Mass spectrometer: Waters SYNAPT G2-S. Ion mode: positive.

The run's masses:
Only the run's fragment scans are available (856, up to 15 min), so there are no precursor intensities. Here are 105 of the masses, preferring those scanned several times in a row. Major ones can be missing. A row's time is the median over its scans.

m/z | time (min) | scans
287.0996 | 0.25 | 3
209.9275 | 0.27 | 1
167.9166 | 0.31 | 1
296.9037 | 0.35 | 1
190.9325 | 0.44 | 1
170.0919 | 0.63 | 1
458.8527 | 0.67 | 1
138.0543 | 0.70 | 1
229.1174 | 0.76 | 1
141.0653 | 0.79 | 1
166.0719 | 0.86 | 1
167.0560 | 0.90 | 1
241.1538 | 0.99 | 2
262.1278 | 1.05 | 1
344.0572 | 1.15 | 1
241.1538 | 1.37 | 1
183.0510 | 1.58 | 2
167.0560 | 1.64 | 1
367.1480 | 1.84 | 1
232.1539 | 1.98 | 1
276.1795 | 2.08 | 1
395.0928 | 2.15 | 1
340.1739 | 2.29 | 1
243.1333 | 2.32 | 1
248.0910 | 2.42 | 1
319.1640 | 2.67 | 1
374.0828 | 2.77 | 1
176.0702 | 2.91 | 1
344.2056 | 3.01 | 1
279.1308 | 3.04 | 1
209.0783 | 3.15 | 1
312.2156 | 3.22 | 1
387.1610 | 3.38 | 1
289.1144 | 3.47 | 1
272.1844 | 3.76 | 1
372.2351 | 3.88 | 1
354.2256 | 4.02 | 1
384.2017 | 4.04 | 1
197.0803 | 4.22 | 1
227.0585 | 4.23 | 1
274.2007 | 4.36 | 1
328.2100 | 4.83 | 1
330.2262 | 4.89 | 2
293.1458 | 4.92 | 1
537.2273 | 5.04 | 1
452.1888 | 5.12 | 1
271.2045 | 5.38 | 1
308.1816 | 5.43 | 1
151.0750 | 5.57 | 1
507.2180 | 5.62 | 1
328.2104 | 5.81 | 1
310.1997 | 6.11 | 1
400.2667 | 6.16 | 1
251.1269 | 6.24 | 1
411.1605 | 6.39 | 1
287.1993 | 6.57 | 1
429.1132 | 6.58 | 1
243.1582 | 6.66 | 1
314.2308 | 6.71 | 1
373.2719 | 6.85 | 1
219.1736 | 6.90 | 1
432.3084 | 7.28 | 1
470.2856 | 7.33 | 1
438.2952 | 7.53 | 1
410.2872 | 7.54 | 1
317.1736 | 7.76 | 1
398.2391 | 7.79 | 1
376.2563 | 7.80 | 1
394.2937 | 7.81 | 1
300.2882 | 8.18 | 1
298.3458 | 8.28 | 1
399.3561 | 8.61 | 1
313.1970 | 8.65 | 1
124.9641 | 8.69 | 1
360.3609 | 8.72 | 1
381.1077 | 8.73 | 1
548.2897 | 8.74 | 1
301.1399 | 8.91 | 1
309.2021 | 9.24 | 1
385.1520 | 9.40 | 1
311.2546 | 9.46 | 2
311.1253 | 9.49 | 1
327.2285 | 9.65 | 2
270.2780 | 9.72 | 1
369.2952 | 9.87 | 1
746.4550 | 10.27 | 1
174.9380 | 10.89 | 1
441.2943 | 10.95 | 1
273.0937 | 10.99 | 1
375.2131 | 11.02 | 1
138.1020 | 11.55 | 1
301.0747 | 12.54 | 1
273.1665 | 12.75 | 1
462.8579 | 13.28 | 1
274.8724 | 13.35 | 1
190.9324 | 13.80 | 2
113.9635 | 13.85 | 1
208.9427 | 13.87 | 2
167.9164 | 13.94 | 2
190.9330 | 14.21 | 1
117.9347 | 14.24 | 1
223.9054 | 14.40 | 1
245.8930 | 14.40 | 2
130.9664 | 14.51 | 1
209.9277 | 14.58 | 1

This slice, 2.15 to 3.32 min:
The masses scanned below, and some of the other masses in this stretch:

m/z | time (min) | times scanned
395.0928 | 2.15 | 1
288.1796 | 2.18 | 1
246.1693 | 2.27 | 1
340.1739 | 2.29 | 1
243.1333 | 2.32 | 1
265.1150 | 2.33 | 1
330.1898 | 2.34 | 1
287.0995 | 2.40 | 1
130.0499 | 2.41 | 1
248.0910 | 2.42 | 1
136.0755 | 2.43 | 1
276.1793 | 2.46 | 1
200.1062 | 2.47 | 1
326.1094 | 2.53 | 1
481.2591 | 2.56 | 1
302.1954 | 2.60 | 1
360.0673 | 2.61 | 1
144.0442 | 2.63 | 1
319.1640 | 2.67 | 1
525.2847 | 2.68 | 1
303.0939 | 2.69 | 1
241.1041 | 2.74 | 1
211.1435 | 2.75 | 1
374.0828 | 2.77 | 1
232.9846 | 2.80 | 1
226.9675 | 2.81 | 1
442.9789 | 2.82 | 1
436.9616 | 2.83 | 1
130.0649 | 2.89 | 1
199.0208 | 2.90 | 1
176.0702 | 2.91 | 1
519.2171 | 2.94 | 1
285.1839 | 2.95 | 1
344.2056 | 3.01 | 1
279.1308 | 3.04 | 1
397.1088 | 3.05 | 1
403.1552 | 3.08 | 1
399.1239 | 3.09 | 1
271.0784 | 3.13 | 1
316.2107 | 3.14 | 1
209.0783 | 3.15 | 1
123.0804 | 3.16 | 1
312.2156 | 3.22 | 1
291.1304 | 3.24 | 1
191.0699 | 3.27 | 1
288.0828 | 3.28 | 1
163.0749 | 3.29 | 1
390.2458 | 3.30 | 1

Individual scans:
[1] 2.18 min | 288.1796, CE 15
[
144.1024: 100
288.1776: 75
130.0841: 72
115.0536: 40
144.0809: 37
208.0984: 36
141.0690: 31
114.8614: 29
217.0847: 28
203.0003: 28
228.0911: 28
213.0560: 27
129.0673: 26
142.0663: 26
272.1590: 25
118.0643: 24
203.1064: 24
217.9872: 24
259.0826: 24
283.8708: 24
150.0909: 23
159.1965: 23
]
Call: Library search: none. No confident formula. By mass alone: 144.0809 C10H10N+, 142.0663 C10H8N+.

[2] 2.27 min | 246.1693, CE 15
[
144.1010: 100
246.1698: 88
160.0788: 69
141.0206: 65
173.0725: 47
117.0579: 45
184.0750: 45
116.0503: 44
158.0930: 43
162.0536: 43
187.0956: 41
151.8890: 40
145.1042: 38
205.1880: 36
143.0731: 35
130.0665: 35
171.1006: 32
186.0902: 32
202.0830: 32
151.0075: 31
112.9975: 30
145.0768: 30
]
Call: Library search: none. No confident formula. Losses from the precursor: C3H9N to 187.0956.

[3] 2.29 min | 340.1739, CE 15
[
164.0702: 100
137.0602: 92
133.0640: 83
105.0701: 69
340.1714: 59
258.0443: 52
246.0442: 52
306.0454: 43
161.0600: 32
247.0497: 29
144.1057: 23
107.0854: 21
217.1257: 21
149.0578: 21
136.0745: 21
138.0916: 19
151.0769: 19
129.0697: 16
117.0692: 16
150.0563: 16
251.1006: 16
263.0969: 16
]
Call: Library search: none. Candidate ion formulas, none certain: C17H26NO6+, score 0.39. By mass alone: 107.0854 C8H11+, 105.0701 C8H9+.

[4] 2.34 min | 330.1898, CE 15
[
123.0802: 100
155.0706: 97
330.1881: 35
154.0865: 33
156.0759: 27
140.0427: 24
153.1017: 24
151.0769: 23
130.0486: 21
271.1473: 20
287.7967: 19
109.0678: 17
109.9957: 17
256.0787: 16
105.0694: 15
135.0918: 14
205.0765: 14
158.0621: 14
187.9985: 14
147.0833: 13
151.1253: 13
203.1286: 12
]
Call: Composition C16H28NO6+; not identified further. A better scan would help confirm this.

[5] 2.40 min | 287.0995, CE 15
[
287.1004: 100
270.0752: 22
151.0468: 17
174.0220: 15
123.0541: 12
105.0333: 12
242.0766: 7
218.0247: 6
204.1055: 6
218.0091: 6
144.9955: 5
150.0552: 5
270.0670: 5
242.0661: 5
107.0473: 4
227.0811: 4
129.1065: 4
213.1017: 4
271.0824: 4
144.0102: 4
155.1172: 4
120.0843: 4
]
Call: [M+Na]+ of C13H16N2O4, probably Phenylacetylglutamine, NC(=O)CCC(NC(=O)Cc1ccccc1)C(=O)O. (p = 0.73). Likely class: Carboxylic acids and derivatives. A better scan would help confirm this.
Peak formulas, by exact mass:
  105.0333 = C7H5O+
  107.0473 = C5H8NaO+
  150.0552 = C8H8NO2+
  151.0468 = C5H8N2NaO2+
  270.0752 = C13H13NNaO4+
  287.1004 = C13H16N2NaO4+ (precursor)
Structure candidates for C13H16N2O4 [M+Na]+, most likely first:
  0.73 Phenylacetylglutamine, NC(=O)CCC(NC(=O)Cc1ccccc1)C(=O)O
  0.27 other

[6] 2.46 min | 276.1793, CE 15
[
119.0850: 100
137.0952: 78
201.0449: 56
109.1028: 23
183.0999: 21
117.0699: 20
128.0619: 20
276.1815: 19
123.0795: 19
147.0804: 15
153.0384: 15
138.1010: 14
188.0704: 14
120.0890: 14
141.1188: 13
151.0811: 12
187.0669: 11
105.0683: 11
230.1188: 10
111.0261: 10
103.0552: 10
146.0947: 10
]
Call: Best ion formula, uncertain: C13H26NO5+. A better scan would help confirm this. (p = 0.79).
Peak formulas, by exact mass:
  103.0552 = C8H7+
  117.0699 = C9H9+
  119.0850 = C9H11+
  123.0795 = C8H11O+
  137.0952 = C9H13O+
  147.0804 = C10H11O+
  276.1815 = C13H26NO5+ (precursor)

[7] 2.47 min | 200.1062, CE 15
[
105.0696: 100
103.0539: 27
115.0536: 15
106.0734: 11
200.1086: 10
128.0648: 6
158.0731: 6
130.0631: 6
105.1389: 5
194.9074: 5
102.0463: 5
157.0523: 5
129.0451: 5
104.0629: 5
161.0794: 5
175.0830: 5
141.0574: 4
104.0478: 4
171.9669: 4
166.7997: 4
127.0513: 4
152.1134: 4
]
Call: Best ion formula, uncertain: C13H14NO+. (p = 0.58).
Peak formulas, by exact mass:
  103.0539 = C8H7+
  105.0696 = C8H9+
  115.0536 = C9H7+
  200.1086 = C13H14NO+ (precursor)

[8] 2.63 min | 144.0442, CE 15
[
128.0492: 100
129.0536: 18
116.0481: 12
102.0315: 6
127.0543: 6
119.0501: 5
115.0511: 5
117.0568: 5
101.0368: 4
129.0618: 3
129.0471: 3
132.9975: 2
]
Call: Composition C9H6NO+; not identified further. This ion alone may not settle the call.

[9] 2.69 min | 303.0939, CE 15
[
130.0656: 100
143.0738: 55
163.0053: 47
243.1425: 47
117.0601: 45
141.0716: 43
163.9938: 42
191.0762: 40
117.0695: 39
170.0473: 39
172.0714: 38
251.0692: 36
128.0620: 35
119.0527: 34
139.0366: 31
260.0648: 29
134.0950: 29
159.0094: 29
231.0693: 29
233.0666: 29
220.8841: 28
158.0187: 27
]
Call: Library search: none. No confident formula. By mass alone: 130.0656 C9H8N+. Commonly read as 130.0656 (indole methylene), though other structures fit.

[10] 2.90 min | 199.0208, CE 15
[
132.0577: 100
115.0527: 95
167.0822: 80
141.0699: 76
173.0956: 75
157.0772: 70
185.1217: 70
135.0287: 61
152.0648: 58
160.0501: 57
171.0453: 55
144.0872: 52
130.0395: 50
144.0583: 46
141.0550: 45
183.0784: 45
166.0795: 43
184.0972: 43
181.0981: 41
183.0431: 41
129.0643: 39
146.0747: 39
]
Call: Best ion formula, uncertain: C6H8NaO6+. Possibly formed in the source. Some main peaks are unassigned, so the spectrum may be mixed.

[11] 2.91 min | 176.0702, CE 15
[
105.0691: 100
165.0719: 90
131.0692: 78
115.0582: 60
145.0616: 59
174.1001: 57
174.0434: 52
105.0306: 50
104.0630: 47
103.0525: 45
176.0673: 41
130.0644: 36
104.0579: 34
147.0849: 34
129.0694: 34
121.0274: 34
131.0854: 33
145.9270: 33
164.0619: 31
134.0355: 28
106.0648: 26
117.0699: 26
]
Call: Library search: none. No confident formula. Losses from the precursor: CH2O2 to 130.0644. By mass alone: 117.0699 C9H9+.

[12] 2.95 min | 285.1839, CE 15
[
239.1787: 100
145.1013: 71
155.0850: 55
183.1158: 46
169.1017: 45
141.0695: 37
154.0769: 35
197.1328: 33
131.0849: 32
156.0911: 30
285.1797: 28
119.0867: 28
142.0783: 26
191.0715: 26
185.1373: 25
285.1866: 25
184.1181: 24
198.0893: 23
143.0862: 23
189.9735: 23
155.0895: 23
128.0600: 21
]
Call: Composition C19H25O2+; not identified further. (p = 0.91).
Peak formulas, by exact mass:
  119.0867 = C9H11+
  131.0849 = C10H11+
  141.0695 = C11H9+
  143.0862 = C11H11+
  145.1013 = C11H13+
  155.0850 = C12H11+
  169.1017 = C13H13+
  183.1158 = C14H15+
  197.1328 = C15H17+
  239.1787 = C18H23+
  285.1866 = C19H25O2+ (precursor)

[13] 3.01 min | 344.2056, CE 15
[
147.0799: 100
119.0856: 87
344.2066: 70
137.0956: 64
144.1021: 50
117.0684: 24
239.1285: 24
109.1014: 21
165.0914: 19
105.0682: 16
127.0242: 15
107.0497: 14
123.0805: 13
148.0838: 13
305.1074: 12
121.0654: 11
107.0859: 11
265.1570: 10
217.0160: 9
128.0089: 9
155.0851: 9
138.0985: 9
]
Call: Tentatively the lipid CAR 10:2;O2 (C17H29NO6, [M+H]+). A better scan would help confirm this. (p = 0.57).
Peak formulas, by exact mass:
  107.0497 = C7H7O+
  107.0859 = C8H11+
  109.1014 = C8H13+
  119.0856 = C9H11+
  121.0654 = C8H9O+
  123.0805 = C8H11O+
  137.0956 = C9H13O+
  144.1021 = C7H14NO2+
  147.0799 = C10H11O+
  155.0851 = C12H11+
  165.0914 = C10H13O2+
  239.1285 = C13H19O4+
  344.2066 = C17H30NO6+ (precursor)

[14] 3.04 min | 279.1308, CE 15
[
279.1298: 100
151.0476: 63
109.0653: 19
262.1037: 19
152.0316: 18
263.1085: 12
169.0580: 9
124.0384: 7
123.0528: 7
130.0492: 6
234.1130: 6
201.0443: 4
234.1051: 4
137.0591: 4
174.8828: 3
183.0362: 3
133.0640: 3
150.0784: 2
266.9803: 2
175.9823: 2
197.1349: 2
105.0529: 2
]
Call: C12H20N2NaO4+; most likely C12H20N2O4 as [M+Na]+. No structure assigned. (p = 0.98). Likely class: Carboxylic acids and derivatives.
Peak formulas, by exact mass:
  109.0653 = C7H9O+
  123.0528 = C4H8N2NaO+
  130.0492 = C5H8NO3+
  133.0640 = C9H9O+
  137.0591 = C8H9O2+
  151.0476 = C5H8N2NaO2+
  152.0316 = C5H7NNaO3+
  169.0580 = C5H10N2NaO3+
  183.0362 = C5H8N2NaO4+
  262.1037 = C12H17NNaO4+
  279.1298 = C12H20N2NaO4+ (precursor)
Structure candidates for C12H20N2O4 [M+Na]+, most likely first:
  0.18 C=CCCCCC(=O)NC(CCC(N)=O)C(=O)O (in silico)
  0.06 N(2)-[(2E)-3-methylhex-2-enoyl]-glutamine, CCCC(C)=CC(=O)NC(CCC(N)=O)C(=O)O
  0.76 other

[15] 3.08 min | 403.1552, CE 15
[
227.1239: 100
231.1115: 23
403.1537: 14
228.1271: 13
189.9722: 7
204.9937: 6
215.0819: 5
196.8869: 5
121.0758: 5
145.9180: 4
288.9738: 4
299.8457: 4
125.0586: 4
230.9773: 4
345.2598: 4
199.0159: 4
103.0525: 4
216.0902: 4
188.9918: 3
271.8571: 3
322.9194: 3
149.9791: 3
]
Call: Composition C16H28NaO10+; not identified further. A better scan would help confirm this. (p = 0.93).
Peak formulas, by exact mass:
  227.1239 = C10H20NaO4+
  403.1537 = C16H28NaO10+ (precursor)

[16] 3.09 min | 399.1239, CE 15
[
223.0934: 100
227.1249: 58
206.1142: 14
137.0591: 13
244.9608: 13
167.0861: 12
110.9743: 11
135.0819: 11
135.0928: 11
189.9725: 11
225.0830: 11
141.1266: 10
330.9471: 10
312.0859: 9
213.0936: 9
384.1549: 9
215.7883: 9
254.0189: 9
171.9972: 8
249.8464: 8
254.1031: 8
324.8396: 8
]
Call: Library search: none. No confident formula. Losses from the precursor: C6H8O6 to 223.0934.

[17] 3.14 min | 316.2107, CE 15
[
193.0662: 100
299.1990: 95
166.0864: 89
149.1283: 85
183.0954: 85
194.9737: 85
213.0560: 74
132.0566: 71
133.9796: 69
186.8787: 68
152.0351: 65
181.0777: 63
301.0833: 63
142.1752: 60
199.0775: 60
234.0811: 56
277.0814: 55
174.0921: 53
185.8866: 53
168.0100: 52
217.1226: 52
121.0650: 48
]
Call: Best ion formula, uncertain: C16H30NO5+. A better scan would help confirm this. Some main peaks are unassigned, so the spectrum may be mixed.

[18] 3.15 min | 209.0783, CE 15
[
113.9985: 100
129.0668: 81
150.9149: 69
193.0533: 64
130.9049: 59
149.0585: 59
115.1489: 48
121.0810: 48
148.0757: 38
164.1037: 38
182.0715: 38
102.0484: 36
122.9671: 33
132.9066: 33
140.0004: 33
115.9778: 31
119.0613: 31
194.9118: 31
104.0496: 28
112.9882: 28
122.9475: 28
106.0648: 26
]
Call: Best ion formula, uncertain: C9H14NaO4+. This ion alone may not settle the call. Some main peaks are unassigned, so the spectrum may be mixed.

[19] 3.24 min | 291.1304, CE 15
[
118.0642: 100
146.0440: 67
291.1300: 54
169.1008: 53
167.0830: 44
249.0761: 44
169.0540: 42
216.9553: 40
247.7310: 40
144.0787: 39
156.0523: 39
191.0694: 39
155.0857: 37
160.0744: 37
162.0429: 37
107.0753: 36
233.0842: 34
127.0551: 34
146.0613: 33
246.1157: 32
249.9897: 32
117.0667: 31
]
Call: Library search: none. No confident formula.

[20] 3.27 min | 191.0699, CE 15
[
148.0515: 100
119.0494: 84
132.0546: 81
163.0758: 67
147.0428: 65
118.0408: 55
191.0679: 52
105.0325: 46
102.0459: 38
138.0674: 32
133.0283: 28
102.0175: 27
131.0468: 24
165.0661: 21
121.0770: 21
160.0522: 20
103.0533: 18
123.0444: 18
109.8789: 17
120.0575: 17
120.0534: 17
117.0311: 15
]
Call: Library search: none. No confident formula. Losses from the precursor: CO to 163.0758.

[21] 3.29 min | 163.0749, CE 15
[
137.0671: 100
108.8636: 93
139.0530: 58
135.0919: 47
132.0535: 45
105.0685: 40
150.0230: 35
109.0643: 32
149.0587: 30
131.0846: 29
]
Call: Composition C10H11O2+; not identified further. Possibly formed in the source. Some main peaks are unassigned, so the spectrum may be mixed.

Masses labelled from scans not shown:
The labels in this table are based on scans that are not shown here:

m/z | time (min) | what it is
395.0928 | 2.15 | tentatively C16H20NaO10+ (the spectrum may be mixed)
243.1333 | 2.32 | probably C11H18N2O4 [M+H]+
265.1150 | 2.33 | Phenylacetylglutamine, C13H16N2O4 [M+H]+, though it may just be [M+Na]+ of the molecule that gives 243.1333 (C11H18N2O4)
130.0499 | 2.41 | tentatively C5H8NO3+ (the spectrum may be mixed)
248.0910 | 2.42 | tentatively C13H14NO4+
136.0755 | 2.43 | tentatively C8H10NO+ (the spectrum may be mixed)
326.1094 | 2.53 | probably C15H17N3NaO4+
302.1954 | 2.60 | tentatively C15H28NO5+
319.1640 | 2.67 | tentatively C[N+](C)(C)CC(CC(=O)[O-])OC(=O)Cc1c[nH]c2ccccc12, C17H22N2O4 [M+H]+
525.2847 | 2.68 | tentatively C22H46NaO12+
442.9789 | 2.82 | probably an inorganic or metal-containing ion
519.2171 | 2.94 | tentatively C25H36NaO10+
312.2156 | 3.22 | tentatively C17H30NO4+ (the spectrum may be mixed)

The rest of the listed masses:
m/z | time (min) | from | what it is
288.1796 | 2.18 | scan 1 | not assigned
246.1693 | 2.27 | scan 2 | not assigned
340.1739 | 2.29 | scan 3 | not assigned
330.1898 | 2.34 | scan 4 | probably C16H28NO6+
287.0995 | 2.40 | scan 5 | likely Phenylacetylglutamine, C13H16N2O4 [M+Na]+
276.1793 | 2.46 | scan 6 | tentatively C13H26NO5+
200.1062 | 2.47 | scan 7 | tentatively C13H14NO+
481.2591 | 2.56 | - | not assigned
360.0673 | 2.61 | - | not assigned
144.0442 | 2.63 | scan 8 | probably C9H6NO+
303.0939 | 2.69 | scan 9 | not assigned
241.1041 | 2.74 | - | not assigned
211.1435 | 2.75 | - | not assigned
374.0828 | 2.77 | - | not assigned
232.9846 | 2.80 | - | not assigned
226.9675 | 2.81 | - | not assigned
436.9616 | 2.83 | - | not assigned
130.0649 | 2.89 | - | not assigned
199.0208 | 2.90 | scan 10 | tentatively C6H8NaO6+ (the spectrum may be mixed)
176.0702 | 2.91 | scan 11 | not assigned
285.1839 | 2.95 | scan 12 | C19H25O2+
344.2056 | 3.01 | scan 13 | tentatively CAR 10:2;O2, C17H29NO6 [M+H]+
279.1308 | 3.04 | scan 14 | probably C12H20N2O4 [M+Na]+
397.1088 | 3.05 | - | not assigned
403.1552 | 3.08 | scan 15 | probably C16H28NaO10+
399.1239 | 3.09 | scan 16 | not assigned
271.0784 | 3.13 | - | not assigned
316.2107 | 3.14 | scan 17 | tentatively C16H30NO5+ (the spectrum may be mixed)
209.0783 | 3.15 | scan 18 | tentatively C9H14NaO4+ (the spectrum may be mixed)
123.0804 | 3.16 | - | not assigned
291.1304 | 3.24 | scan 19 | not assigned
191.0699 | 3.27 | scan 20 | not assigned
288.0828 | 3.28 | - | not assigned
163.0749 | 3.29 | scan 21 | probably C10H11O2+ (the spectrum may be mixed)
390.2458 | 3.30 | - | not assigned